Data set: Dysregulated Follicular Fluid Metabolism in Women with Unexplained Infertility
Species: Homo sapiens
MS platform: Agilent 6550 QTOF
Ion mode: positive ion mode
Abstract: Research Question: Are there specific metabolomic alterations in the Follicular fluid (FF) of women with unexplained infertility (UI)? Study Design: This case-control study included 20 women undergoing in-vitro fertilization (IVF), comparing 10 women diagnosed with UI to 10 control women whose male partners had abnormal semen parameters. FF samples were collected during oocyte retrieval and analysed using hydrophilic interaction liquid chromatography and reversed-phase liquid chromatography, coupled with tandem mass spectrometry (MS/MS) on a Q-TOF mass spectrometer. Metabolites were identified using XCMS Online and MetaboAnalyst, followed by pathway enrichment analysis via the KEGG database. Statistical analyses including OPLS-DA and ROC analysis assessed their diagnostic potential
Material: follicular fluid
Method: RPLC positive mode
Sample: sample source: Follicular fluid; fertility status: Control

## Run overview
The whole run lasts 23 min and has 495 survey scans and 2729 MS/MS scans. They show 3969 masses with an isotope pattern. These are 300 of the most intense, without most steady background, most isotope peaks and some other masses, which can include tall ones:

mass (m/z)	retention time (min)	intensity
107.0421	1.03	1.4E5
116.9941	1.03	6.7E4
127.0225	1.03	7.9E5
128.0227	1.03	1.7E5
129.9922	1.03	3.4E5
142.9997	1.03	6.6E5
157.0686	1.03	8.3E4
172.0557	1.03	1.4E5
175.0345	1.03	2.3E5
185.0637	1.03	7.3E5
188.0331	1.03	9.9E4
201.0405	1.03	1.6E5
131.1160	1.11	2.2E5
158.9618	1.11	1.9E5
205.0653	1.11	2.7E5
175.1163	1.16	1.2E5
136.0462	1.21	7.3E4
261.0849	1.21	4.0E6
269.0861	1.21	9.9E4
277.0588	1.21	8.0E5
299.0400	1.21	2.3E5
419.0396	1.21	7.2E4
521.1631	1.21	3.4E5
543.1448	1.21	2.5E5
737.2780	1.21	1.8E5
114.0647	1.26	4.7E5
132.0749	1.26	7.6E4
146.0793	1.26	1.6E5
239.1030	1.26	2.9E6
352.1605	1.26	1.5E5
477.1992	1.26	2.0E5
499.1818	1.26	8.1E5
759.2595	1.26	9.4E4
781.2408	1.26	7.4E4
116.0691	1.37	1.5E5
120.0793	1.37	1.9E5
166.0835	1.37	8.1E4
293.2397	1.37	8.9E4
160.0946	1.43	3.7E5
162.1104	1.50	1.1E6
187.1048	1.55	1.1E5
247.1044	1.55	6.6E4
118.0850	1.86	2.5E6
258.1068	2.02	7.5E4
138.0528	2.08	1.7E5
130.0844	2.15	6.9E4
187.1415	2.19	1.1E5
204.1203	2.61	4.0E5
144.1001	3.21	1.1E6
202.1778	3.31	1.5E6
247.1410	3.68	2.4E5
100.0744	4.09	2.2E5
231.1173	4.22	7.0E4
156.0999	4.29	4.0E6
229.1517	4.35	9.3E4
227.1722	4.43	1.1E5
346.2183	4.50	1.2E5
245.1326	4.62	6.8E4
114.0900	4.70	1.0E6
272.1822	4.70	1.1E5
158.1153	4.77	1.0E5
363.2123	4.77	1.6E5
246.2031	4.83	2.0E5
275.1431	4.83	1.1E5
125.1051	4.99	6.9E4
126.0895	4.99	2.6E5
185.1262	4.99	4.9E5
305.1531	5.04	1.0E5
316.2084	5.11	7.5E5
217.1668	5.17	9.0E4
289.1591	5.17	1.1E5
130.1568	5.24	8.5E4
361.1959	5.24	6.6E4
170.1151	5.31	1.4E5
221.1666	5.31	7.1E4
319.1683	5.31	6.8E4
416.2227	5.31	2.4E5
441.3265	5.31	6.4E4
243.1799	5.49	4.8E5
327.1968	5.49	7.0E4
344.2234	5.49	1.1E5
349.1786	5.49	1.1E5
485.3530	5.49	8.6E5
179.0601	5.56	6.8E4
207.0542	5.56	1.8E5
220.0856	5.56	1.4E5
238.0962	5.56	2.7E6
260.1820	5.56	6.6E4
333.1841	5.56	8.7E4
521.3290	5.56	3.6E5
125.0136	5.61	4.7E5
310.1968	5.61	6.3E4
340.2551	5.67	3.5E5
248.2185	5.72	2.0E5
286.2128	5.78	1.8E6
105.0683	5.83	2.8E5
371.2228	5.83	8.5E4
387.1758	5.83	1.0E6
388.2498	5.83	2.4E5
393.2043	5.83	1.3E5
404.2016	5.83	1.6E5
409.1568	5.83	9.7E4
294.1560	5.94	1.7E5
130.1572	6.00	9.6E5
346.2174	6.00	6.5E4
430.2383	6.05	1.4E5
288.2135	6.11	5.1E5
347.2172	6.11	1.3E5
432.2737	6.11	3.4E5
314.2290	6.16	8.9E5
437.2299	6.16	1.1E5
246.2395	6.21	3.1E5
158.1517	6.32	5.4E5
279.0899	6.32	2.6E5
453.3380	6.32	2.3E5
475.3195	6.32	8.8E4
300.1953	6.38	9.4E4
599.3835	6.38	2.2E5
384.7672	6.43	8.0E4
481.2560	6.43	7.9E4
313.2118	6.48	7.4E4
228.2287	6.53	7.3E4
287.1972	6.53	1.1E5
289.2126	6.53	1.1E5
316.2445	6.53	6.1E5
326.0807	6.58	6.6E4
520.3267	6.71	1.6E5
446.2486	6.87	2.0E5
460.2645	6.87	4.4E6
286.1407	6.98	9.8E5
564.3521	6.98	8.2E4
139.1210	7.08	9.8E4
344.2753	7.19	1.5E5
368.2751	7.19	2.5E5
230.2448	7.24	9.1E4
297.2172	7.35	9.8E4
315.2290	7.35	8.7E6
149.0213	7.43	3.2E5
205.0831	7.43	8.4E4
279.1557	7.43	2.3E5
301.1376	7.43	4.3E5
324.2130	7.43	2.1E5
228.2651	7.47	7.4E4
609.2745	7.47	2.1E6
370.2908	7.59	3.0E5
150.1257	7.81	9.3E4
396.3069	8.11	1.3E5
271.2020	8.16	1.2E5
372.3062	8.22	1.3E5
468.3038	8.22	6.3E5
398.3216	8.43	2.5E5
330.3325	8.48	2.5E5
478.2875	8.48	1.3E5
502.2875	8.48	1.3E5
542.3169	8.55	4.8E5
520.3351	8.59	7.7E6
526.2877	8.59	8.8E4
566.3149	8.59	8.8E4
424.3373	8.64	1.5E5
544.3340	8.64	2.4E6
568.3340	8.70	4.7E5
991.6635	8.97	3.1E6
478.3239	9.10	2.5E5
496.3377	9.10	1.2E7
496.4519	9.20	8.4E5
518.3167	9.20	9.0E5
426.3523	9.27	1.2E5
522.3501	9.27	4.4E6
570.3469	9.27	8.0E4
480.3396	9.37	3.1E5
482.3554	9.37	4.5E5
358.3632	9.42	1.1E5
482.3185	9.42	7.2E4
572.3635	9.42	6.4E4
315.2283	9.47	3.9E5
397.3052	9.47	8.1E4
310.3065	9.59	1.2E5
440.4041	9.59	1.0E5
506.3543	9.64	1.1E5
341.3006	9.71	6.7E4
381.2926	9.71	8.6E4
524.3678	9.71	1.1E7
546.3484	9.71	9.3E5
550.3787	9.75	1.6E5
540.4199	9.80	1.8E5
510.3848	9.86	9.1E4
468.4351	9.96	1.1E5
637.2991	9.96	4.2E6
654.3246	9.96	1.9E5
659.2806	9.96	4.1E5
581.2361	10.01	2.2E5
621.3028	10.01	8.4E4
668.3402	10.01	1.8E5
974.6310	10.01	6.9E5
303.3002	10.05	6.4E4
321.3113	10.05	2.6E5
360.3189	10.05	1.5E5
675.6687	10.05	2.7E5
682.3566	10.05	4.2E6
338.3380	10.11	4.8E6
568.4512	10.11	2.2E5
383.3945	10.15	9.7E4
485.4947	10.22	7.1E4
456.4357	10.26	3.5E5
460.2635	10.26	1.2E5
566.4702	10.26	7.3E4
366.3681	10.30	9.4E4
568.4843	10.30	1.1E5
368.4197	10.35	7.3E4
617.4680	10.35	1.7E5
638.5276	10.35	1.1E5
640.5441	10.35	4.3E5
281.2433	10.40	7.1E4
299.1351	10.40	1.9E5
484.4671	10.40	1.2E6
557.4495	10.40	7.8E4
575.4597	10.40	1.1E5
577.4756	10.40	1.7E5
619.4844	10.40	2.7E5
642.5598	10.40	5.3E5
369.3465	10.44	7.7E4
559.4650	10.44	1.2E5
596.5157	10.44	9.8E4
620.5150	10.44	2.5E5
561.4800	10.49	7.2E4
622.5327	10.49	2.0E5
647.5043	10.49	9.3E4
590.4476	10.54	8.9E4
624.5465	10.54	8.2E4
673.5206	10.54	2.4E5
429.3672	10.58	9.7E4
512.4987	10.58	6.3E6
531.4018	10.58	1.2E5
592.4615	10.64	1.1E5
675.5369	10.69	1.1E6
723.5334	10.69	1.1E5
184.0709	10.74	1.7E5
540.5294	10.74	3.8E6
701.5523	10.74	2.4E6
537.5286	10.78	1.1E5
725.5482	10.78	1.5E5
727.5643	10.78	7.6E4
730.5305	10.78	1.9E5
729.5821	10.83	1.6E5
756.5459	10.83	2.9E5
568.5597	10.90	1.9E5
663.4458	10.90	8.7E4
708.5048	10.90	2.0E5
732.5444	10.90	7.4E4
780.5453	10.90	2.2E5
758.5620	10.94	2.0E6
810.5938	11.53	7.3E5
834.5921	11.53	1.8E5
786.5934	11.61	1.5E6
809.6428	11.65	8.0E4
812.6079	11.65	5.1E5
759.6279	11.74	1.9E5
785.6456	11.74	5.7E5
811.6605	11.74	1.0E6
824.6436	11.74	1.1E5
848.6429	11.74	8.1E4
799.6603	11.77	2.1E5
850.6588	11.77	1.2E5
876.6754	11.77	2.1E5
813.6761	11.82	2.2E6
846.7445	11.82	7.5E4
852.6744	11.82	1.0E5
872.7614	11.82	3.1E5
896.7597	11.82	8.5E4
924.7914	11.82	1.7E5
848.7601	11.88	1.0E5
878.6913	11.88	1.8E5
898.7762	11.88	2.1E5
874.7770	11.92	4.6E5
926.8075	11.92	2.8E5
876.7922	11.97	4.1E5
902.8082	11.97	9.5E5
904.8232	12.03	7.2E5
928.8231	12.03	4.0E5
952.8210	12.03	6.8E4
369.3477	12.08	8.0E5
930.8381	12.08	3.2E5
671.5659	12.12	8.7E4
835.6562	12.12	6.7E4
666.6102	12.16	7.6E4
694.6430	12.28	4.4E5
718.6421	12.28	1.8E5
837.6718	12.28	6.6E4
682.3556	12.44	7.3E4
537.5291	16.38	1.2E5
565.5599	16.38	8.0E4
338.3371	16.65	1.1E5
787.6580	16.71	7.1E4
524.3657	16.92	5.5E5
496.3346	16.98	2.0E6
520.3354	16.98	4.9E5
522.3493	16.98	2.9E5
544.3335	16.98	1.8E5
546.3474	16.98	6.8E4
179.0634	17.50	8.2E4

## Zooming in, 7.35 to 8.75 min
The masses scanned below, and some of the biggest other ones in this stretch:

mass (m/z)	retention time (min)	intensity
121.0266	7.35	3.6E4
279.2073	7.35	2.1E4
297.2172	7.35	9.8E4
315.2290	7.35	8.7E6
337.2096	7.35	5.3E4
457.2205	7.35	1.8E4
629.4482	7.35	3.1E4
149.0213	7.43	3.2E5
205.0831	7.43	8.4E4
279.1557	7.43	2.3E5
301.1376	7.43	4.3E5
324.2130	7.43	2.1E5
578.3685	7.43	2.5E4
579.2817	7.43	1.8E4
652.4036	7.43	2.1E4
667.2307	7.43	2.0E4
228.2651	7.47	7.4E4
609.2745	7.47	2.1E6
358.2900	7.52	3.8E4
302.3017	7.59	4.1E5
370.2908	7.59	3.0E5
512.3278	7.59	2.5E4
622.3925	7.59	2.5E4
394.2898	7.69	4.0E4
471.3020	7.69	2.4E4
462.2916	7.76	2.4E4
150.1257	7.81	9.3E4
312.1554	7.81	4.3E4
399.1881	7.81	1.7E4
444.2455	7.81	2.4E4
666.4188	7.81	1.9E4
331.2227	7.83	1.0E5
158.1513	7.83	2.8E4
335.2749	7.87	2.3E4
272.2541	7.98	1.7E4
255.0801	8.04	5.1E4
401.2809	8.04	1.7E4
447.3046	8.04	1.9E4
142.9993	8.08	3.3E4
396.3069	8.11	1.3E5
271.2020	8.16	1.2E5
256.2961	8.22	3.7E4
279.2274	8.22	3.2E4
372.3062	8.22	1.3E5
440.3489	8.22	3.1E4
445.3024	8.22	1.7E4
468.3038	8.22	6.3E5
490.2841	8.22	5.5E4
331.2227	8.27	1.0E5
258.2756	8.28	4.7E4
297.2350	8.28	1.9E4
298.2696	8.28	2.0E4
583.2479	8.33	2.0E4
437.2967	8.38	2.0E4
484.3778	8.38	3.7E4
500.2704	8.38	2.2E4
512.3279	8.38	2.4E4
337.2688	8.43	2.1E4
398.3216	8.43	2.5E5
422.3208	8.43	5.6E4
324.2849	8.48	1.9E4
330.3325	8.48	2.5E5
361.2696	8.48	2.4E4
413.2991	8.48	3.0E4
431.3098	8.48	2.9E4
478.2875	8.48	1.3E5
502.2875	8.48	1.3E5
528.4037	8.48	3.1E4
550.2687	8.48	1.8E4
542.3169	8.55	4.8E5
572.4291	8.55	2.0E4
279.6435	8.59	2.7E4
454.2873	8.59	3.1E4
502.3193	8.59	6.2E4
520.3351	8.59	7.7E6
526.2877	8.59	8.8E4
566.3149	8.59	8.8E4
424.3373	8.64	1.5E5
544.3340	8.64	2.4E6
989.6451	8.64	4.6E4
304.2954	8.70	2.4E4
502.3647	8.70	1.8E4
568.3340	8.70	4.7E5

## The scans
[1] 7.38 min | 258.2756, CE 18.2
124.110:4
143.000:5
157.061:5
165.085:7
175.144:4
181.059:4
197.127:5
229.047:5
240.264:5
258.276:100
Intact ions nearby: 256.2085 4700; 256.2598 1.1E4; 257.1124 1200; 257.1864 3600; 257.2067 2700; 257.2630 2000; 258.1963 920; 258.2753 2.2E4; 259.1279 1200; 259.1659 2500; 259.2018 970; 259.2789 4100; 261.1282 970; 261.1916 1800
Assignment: Precursor loses H2O to 240.264.

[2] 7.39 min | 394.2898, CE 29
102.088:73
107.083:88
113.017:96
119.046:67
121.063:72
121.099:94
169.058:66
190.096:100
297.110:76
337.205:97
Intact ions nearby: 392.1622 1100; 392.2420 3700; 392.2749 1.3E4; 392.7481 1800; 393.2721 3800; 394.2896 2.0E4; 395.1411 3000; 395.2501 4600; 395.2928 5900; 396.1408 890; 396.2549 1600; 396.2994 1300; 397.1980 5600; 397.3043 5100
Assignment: Best ion formula, uncertain: C23H40NO4+. This scan alone may not settle the call. Much of the strong signal is not assigned to this ion.

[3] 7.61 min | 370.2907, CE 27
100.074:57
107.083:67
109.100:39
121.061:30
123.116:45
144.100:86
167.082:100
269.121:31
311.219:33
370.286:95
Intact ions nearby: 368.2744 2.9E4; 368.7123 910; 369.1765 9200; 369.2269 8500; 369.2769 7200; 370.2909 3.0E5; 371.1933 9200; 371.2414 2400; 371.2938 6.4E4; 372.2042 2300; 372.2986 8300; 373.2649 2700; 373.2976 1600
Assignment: Fragments with one fitting formula: 123.116 C9H15+, 109.100 C8H13+.

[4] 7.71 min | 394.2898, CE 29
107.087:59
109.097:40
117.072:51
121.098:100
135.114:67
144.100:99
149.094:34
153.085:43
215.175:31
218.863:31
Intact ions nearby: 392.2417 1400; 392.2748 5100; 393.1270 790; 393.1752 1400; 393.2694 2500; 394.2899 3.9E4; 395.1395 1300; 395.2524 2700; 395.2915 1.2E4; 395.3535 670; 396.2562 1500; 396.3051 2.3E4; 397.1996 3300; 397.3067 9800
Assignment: Best ion formula, uncertain: C23H40NO4+. This scan alone may not settle the call. Much of the strong signal is not assigned to this ion.

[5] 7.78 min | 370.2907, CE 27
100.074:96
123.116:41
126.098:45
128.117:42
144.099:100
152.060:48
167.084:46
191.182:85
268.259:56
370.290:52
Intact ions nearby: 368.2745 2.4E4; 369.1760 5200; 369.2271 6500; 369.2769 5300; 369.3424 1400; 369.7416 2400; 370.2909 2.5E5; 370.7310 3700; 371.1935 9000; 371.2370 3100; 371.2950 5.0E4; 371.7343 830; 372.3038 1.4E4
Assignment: Ion formula C21H40NO4+; adduct and structure open. This scan alone may not settle the call. Much of the strong signal is not assigned to this ion.

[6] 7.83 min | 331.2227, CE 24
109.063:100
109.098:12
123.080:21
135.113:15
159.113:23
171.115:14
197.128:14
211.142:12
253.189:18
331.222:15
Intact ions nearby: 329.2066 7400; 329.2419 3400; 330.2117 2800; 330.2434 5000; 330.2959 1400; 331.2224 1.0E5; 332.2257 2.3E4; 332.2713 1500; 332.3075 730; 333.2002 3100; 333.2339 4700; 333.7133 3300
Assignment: Ion formula C21H31O3+; adduct and structure open. Class: Steroids and steroid derivatives. This scan alone may not settle the call.
Fragment ions: 109.063 C7H9O+ | 123.080 C8H11O+ | 171.115 C13H15+ (loss of C8H16O3) | 331.222 precursor
Possible structures for C21H30O3 [M+H]+ (probability): 16alpha-hydroxyprogesterone, CC(=O)C1C(O)CC2C3CCC4=CC(=O)CCC4(C)C3CCC21C: 0.12 | hydroxyprogesterone, CC(=O)C1(O)CCC2C3CCC4=CC(=O)CCC4(C)C3CCC21C: 0.11 | COC(=O)C1CCC2C3CCC4=CC(=O)CCC4(C)C3CCC12C: 0.07 | other: 0.70

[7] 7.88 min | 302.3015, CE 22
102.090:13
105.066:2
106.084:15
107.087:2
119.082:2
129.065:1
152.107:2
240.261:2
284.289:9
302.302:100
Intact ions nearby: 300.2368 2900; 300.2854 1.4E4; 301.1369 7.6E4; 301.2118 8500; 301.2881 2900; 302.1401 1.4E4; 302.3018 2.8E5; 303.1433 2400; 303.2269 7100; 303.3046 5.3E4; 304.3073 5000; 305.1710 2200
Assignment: Ion formula C18H40NO2+; adduct and structure open. This scan alone may not settle the call.

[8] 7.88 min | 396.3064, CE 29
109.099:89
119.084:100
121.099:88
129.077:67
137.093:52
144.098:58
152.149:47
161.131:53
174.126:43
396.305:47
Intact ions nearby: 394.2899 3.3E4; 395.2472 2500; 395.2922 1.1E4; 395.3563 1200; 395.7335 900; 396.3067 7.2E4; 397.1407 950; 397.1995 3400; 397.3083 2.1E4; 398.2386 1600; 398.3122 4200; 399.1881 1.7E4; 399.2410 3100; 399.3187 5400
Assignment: Best ion formula, uncertain: C23H42NO4+. This scan alone may not settle the call. Much of the strong signal is not assigned to this ion.

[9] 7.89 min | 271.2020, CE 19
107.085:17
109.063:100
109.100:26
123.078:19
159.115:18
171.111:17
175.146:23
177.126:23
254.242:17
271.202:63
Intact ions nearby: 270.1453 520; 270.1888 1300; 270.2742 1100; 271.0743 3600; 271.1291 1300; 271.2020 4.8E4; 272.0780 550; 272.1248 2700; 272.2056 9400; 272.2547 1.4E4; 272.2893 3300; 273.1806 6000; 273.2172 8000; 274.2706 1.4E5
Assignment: Ion formula C19H27O+; adduct and structure open. This scan alone may not settle the call.
Fragment ions: 107.085 C8H11+ (loss of C11H16O) | 109.063 C7H9O+ (loss of C12H18) | 109.100 C8H13+ (loss of C11H14O) | 159.115 C12H15+ (loss of C7H12O) | 177.126 C12H17O+ (loss of C7H10) | 271.202 precursor
Possible structures for C19H26O [M+H]+ (probability): Androstadienoned, CC12C=CCC1C1CCC3=CC(=O)CCC3(C)C1CC2: 0.07 | CC12CCC(=O)C=C1CCC1C2CCC23CC2CCC13: 0.04 | CC1CC=C2C1CCC1C2CCC2=CC(=O)CCC21C: 0.04 | other: 0.85

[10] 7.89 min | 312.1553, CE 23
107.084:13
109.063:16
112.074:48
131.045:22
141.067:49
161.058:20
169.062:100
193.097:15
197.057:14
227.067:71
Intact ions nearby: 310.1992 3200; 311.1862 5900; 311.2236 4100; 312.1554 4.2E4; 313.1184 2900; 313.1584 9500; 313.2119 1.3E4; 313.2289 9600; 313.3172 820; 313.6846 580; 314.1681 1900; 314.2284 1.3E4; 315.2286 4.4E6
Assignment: Ion formula C19H22NO3+; adduct and structure open. This scan alone may not settle the call. Much of the strong signal is not assigned to this ion.

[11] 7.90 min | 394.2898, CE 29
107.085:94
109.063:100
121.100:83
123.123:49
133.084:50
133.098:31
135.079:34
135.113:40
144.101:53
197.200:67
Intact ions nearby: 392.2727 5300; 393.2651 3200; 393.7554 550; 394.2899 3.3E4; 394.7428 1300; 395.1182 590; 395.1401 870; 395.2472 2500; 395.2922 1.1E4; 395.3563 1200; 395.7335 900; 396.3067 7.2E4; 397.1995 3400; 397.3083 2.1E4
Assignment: Best ion formula, uncertain: C21H41NNaO4+. This ion alone may not settle the call.
Fragment ions: 107.085 C8H11+ | 109.063 C7H9O+ | 121.100 C9H13+ | 135.079 C9H11O+ | 144.101 C7H14NO2+

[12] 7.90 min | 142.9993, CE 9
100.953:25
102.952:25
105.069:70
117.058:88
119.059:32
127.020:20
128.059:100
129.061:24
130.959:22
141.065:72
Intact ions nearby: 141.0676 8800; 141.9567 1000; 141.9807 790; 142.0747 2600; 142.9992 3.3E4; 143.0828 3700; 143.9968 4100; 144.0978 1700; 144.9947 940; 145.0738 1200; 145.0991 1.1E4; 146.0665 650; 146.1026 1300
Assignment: Precursor loses C3H6 to 100.953.

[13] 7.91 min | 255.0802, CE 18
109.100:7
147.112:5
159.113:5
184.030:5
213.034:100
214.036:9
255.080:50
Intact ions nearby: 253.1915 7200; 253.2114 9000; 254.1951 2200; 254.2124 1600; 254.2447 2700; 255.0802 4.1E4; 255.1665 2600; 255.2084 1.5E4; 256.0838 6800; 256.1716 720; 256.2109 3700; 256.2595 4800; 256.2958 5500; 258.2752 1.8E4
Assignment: Precursor loses C3H6 to 213.034. Fragments with one fitting formula: 109.100 C8H13+.

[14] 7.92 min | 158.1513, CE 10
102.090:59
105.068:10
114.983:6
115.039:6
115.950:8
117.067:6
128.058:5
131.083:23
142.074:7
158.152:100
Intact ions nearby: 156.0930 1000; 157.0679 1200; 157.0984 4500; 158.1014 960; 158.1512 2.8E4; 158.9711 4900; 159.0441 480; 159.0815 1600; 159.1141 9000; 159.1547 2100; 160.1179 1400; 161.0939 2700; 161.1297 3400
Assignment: Precursor loses C4H8 to 102.090.

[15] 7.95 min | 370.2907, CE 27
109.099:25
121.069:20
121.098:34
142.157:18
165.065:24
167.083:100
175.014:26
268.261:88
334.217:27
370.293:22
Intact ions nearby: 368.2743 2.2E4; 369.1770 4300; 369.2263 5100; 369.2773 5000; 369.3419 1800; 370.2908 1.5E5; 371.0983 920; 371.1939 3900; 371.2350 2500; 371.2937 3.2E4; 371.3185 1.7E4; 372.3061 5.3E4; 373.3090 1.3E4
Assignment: Best ion formula, uncertain: C21H40NO4+. This scan alone may not settle the call. Much of the strong signal is not assigned to this ion.

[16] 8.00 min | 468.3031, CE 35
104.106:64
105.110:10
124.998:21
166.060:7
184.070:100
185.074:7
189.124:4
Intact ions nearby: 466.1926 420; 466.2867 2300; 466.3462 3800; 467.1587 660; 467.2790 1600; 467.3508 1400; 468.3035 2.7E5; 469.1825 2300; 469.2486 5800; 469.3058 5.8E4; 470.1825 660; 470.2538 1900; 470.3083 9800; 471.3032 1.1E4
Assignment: Ion formula C22H47NO7P+; adduct and structure open. This scan alone may not settle the call.

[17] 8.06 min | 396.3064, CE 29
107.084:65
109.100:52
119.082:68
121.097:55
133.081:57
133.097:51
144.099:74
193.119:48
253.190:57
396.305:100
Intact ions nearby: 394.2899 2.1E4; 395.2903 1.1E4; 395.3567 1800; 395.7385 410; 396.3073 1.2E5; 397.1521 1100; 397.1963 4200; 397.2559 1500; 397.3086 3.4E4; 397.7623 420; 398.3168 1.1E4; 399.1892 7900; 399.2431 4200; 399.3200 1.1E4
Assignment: Best ion formula, uncertain: C23H42NO4+. This scan alone may not settle the call. Much of the strong signal is not assigned to this ion.

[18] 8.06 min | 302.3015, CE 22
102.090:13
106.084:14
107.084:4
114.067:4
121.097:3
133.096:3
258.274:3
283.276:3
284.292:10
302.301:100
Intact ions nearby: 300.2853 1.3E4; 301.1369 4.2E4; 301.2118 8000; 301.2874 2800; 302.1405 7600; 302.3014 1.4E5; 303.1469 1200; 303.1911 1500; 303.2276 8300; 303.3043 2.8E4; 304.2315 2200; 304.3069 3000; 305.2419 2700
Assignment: Ion formula C18H40NO2+; adduct and structure open. This scan alone may not settle the call.

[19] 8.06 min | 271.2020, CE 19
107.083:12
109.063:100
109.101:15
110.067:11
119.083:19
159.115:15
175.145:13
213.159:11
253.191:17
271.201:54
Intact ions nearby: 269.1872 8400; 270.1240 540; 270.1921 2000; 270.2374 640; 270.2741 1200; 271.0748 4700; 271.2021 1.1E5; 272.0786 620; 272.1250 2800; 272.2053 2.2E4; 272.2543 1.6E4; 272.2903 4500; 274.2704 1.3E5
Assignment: Precursor loses H2O to 253.191. Fragments with one fitting formula: 159.115 C12H15+, 109.101 C8H13+.

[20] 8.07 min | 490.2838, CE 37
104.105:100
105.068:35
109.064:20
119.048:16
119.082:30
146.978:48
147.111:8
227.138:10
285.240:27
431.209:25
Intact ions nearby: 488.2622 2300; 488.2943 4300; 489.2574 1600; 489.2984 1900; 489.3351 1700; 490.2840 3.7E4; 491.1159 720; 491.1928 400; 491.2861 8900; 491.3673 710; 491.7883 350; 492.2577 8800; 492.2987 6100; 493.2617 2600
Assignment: Probably LPC 14:0, C22H46NO7P, as [M+Na]+. This scan alone may not settle the call.
Fragment ions: 104.105 C5H14NO+ | 109.064 C7H9O+ | 119.048 C8H7O+ | 285.240 C17H33O3+

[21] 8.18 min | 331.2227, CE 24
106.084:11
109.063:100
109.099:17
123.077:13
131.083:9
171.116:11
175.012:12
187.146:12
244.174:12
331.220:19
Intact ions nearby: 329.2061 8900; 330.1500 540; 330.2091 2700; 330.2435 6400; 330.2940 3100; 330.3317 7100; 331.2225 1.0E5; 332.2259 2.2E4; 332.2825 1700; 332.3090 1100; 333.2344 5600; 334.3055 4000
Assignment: Best ion formula, uncertain: C21H31O3+. Class: Steroids and steroid derivatives.
Fragment ions: 109.063 C7H9O+ | 171.116 C13H15+ (loss of C8H16O3) | 187.146 C14H19+ (loss of C7H12O3) | 331.220 precursor

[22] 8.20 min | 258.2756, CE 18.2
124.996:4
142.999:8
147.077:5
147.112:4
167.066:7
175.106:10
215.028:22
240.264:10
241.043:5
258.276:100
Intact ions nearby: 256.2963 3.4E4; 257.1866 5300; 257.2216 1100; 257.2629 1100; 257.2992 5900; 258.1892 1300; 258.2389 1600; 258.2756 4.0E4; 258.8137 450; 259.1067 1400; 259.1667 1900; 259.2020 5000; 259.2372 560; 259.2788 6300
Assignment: No annotation.

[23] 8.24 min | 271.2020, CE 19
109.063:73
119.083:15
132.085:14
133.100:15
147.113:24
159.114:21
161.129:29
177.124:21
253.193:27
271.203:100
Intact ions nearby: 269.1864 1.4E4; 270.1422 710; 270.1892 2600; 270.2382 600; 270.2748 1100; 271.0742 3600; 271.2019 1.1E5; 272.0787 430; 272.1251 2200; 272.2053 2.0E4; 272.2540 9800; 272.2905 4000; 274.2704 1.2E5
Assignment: Ion formula C19H27O+; adduct and structure open. This scan alone may not settle the call. Much of the strong signal is not assigned to this ion.

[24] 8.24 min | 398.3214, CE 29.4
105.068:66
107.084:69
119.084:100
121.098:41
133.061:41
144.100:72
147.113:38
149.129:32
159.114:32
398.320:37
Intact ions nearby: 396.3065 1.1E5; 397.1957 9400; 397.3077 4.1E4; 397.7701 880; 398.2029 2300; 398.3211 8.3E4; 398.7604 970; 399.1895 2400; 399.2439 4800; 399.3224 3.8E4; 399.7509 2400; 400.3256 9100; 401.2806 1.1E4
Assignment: Candidate ion formulas, none certain: C23H44NO4+ 0.13. Fragments with one fitting formula: 119.084 C9H11+, 107.084 C8H11+.

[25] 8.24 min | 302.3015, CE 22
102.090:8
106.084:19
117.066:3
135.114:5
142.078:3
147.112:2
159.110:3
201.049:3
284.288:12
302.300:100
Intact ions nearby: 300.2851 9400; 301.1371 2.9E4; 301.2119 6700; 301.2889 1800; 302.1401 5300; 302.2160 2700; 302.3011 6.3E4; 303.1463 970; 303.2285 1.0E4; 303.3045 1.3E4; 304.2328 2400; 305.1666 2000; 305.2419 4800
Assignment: No confident match or formula.

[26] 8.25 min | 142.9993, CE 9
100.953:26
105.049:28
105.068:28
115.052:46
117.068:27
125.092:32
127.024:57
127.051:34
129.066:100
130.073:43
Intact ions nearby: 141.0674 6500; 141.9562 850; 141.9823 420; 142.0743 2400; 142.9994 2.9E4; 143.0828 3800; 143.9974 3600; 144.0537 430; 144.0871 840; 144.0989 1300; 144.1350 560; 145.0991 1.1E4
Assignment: Precursor loses C3H6 to 100.953.

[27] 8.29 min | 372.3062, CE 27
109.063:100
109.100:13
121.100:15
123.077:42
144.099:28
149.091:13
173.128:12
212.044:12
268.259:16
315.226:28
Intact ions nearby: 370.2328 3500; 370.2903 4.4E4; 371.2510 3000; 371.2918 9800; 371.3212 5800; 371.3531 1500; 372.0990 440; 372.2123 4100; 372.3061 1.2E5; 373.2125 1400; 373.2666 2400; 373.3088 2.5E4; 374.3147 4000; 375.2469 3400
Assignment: Best ion formula, uncertain: C21H42NO4+. This scan alone may not settle the call. Much of the strong signal is not assigned to this ion.

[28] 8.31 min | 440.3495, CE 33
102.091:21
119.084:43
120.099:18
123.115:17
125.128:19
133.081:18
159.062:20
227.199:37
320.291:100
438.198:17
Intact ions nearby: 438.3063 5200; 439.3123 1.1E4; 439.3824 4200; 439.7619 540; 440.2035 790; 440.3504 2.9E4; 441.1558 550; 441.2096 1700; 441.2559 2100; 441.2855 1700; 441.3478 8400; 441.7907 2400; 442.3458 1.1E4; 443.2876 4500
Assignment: Best ion formula, uncertain: C29H46NO2+. This scan alone may not settle the call. Much of the strong signal is not assigned to this ion.

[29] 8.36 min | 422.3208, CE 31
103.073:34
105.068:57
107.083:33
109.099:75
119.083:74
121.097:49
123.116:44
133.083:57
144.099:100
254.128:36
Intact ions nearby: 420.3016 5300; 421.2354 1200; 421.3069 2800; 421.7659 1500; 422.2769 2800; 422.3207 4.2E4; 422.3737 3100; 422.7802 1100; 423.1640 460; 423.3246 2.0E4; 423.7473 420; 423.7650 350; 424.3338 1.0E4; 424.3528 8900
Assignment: Fragments with one fitting formula: 123.116 C9H15+, 109.099 C8H13+.

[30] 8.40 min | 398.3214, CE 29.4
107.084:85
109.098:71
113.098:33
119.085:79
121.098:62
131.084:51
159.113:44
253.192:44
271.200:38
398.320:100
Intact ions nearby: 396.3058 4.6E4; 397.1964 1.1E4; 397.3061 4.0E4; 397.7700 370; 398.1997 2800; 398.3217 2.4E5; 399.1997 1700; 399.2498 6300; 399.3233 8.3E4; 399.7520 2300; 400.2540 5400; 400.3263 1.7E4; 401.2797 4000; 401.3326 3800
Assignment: Fragments with one fitting formula: 131.084 C10H11+, 119.085 C9H11+, 107.084 C8H11+.

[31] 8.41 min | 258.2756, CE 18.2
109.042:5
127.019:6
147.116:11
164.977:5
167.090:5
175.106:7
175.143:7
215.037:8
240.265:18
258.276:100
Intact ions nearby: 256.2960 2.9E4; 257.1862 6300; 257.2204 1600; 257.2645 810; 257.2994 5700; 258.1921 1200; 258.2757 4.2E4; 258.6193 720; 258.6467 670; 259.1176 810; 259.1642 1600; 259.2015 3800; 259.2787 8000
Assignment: Precursor loses H2O to 240.265.

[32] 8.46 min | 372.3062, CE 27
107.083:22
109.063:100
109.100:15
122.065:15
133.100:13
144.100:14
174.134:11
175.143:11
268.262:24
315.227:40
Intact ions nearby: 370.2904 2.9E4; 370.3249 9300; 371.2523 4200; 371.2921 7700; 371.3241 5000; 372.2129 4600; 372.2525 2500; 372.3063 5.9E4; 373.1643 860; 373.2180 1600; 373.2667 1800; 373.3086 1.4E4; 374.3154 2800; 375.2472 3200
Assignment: Best ion formula, uncertain: C21H42NO4+. This scan alone may not settle the call.
Fragment ions: 109.063 C7H9O+ | 109.100 C8H13+ | 133.100 C10H13+ | 144.100 C7H14NO2+ | 268.262 C17H34NO+ (loss of C4H8O3)

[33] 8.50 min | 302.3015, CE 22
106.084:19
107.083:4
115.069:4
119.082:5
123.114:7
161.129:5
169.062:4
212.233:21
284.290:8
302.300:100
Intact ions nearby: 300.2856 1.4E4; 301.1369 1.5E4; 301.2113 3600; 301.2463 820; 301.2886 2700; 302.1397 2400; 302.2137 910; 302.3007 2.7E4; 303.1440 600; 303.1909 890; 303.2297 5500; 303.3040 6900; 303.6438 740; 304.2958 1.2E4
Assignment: Precursor loses H2O to 284.290.

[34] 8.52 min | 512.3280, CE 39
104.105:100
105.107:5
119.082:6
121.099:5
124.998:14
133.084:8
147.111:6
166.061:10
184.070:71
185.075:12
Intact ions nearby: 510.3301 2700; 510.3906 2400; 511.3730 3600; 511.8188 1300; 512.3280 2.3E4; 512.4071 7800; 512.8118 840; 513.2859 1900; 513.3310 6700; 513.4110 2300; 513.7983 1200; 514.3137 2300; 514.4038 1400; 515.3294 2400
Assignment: A weak lead: LPC 16:0;O, C24H50NO8P, [M+H]+. This scan alone may not settle the call.
Fragment ions: 104.105 C5H14NO+ | 124.998 C2H6O4P+ | 166.061 C5H13NO3P+

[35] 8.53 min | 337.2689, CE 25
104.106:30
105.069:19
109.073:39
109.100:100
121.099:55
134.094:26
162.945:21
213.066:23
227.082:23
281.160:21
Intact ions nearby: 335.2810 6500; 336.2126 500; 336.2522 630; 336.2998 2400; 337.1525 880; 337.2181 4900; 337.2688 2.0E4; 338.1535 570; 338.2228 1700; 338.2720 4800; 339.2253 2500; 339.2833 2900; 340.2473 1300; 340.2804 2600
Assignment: Fragments with one fitting formula: 121.099 C9H13+, 109.100 C8H13+, 105.069 C8H9+, 104.106 C5H14NO+. Often a marker: 104.106 (choline); isomers are possible.

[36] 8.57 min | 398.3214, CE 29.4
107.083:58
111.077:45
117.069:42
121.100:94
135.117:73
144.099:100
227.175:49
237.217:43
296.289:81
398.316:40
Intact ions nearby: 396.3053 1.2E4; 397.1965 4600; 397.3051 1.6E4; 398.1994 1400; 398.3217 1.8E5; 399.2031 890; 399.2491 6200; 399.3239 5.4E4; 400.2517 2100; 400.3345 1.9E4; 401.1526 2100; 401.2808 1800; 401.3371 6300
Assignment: Best ion formula, uncertain: C23H44NO4+. This scan alone may not settle the call. Much of the strong signal is not assigned to this ion.

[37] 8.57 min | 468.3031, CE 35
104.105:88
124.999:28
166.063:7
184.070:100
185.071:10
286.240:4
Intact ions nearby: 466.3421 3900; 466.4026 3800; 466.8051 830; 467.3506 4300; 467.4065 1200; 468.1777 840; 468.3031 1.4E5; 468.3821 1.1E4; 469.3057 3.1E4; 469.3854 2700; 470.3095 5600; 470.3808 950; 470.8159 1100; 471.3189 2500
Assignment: This mass peaks at the same time as that of scan 20, and the two masses fit one molecule, C22H46NO7P, as [M+Na]+ there and [M+H]+ here. That would make the ion C22H47NO7P+.
Fragment ions: 104.105 C5H14NO+ | 124.999 C2H6O4P+

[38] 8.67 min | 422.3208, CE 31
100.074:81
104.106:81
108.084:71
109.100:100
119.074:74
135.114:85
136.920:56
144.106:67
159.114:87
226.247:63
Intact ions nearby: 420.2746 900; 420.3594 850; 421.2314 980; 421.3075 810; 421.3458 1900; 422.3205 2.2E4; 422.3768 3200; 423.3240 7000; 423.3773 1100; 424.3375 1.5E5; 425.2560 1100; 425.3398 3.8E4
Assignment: Best ion formula, uncertain: C23H45NNaO4+.

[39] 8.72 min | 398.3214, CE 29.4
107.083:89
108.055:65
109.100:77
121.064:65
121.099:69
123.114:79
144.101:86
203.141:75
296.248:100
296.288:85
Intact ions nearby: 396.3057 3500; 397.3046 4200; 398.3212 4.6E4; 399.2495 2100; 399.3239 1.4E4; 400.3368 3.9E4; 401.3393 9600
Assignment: Best ion formula, uncertain: C23H44NO4+. This scan alone may not settle the call. Much of the strong signal is not assigned to this ion.

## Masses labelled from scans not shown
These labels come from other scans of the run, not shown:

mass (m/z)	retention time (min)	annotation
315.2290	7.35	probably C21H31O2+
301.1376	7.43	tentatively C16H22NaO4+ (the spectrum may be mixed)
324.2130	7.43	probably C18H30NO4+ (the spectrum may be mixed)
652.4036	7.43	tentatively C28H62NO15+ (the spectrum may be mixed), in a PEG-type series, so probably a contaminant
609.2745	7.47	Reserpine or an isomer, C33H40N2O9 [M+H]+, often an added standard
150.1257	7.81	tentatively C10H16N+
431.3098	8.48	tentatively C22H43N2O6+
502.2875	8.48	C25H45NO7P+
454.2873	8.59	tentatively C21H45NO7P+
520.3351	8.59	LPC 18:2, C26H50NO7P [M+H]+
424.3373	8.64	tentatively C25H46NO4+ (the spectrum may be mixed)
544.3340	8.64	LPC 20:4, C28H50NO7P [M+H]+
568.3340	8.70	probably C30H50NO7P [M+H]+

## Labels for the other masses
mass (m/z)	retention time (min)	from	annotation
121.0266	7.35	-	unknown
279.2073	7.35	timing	probably [M+H-2H2O]+ of the molecule that gives 315.2290 (C21H30O2)
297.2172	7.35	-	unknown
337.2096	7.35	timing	probably [M+Na]+ of the molecule that gives 315.2290 (C21H30O2)
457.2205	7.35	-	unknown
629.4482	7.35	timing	probably [2M+H]+ of the molecule that gives 315.2290 (C21H30O2)
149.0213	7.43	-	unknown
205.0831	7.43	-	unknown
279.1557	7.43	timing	probably [M+H]+ of the molecule that gives 301.1376 (tentatively C16H22O4)
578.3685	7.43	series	probably a PEG-type polymer or detergent, one of a series with steps of C2H4O
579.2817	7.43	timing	probably [2M+Na]+ of the molecule that gives 301.1376 (tentatively C16H22O4)
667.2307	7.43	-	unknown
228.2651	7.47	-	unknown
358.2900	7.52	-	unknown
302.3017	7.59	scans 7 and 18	probably C18H40NO2+
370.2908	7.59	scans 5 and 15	probably C21H40NO4+ (the spectrum may be mixed)
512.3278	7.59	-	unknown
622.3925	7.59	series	probably a PEG-type polymer or detergent, one of a series with steps of C2H4O
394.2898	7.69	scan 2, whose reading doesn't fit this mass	unknown
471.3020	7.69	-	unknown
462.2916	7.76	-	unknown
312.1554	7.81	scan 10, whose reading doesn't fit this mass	unknown
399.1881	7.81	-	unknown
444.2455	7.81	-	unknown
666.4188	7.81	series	probably a PEG-type polymer or detergent, one of a series with steps of C2H4O
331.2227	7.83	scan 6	probably C21H31O3+
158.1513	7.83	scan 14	unknown
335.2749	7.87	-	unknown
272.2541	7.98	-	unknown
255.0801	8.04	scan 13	unknown
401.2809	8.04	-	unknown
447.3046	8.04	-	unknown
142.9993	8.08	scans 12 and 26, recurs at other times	unknown (perhaps background, or a peak's tail)
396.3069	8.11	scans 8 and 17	tentatively C23H42NO4+ (the spectrum may be mixed)
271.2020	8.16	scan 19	unknown
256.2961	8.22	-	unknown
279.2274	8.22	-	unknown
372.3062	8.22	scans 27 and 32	tentatively C21H42NO4+ (the spectrum may be mixed)
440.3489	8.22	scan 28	tentatively C29H46NO2+ (the spectrum may be mixed), in a PEG-type series, so probably a contaminant
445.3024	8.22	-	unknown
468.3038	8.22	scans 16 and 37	probably C22H47NO7P+
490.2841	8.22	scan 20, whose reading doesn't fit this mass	unknown
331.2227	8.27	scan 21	tentatively C21H31O3+
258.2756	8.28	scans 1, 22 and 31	unknown
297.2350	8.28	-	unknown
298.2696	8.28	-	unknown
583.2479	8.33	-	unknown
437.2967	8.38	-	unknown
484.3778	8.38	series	probably a PEG-type polymer or detergent, one of a series with steps of C2H4O
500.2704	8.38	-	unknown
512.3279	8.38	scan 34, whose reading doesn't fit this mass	unknown
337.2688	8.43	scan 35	unknown
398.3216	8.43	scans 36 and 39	tentatively C23H44NO4+ (the spectrum may be mixed)
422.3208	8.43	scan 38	tentatively C23H45NNaO4+
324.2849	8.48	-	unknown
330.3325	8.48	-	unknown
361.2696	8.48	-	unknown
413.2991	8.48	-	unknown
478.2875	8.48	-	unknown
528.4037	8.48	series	probably a PEG-type polymer or detergent, one of a series with steps of C2H4O
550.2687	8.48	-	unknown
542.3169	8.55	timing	probably [M+Na]+ of the molecule that gives 520.3351 (LPC 18:2)
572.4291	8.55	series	probably a PEG-type polymer or detergent, one of a series with steps of C2H4O
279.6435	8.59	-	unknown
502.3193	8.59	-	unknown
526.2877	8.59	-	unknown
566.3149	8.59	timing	probably [M+Na]+ of the molecule that gives 544.3340 (LPC 20:4)
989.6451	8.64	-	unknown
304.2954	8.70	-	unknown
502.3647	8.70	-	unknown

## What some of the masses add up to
- At 7.35 min, 4 masses probably come from one molecule, C21H30O2: 315.2290 [M+H]+, 337.2096 [M+Na]+, 279.2073 [M+H-2H2O]+ and 629.4482 [2M+H]+.
- At 7.43 min, 3 masses probably come from one molecule, C16H22O4: 301.1376 [M+Na]+, 279.1557 [M+H]+ and 579.2817 [2M+Na]+.
- At 8.59 min, 2 masses probably come from one molecule, LPC 18:2 (C26H50NO7P): 520.3351 [M+H]+ and 542.3169 [M+Na]+.
- At 8.64 min, 2 masses probably come from one molecule, LPC 20:4 (C28H50NO7P): 544.3340 [M+H]+ and 566.3149 [M+Na]+.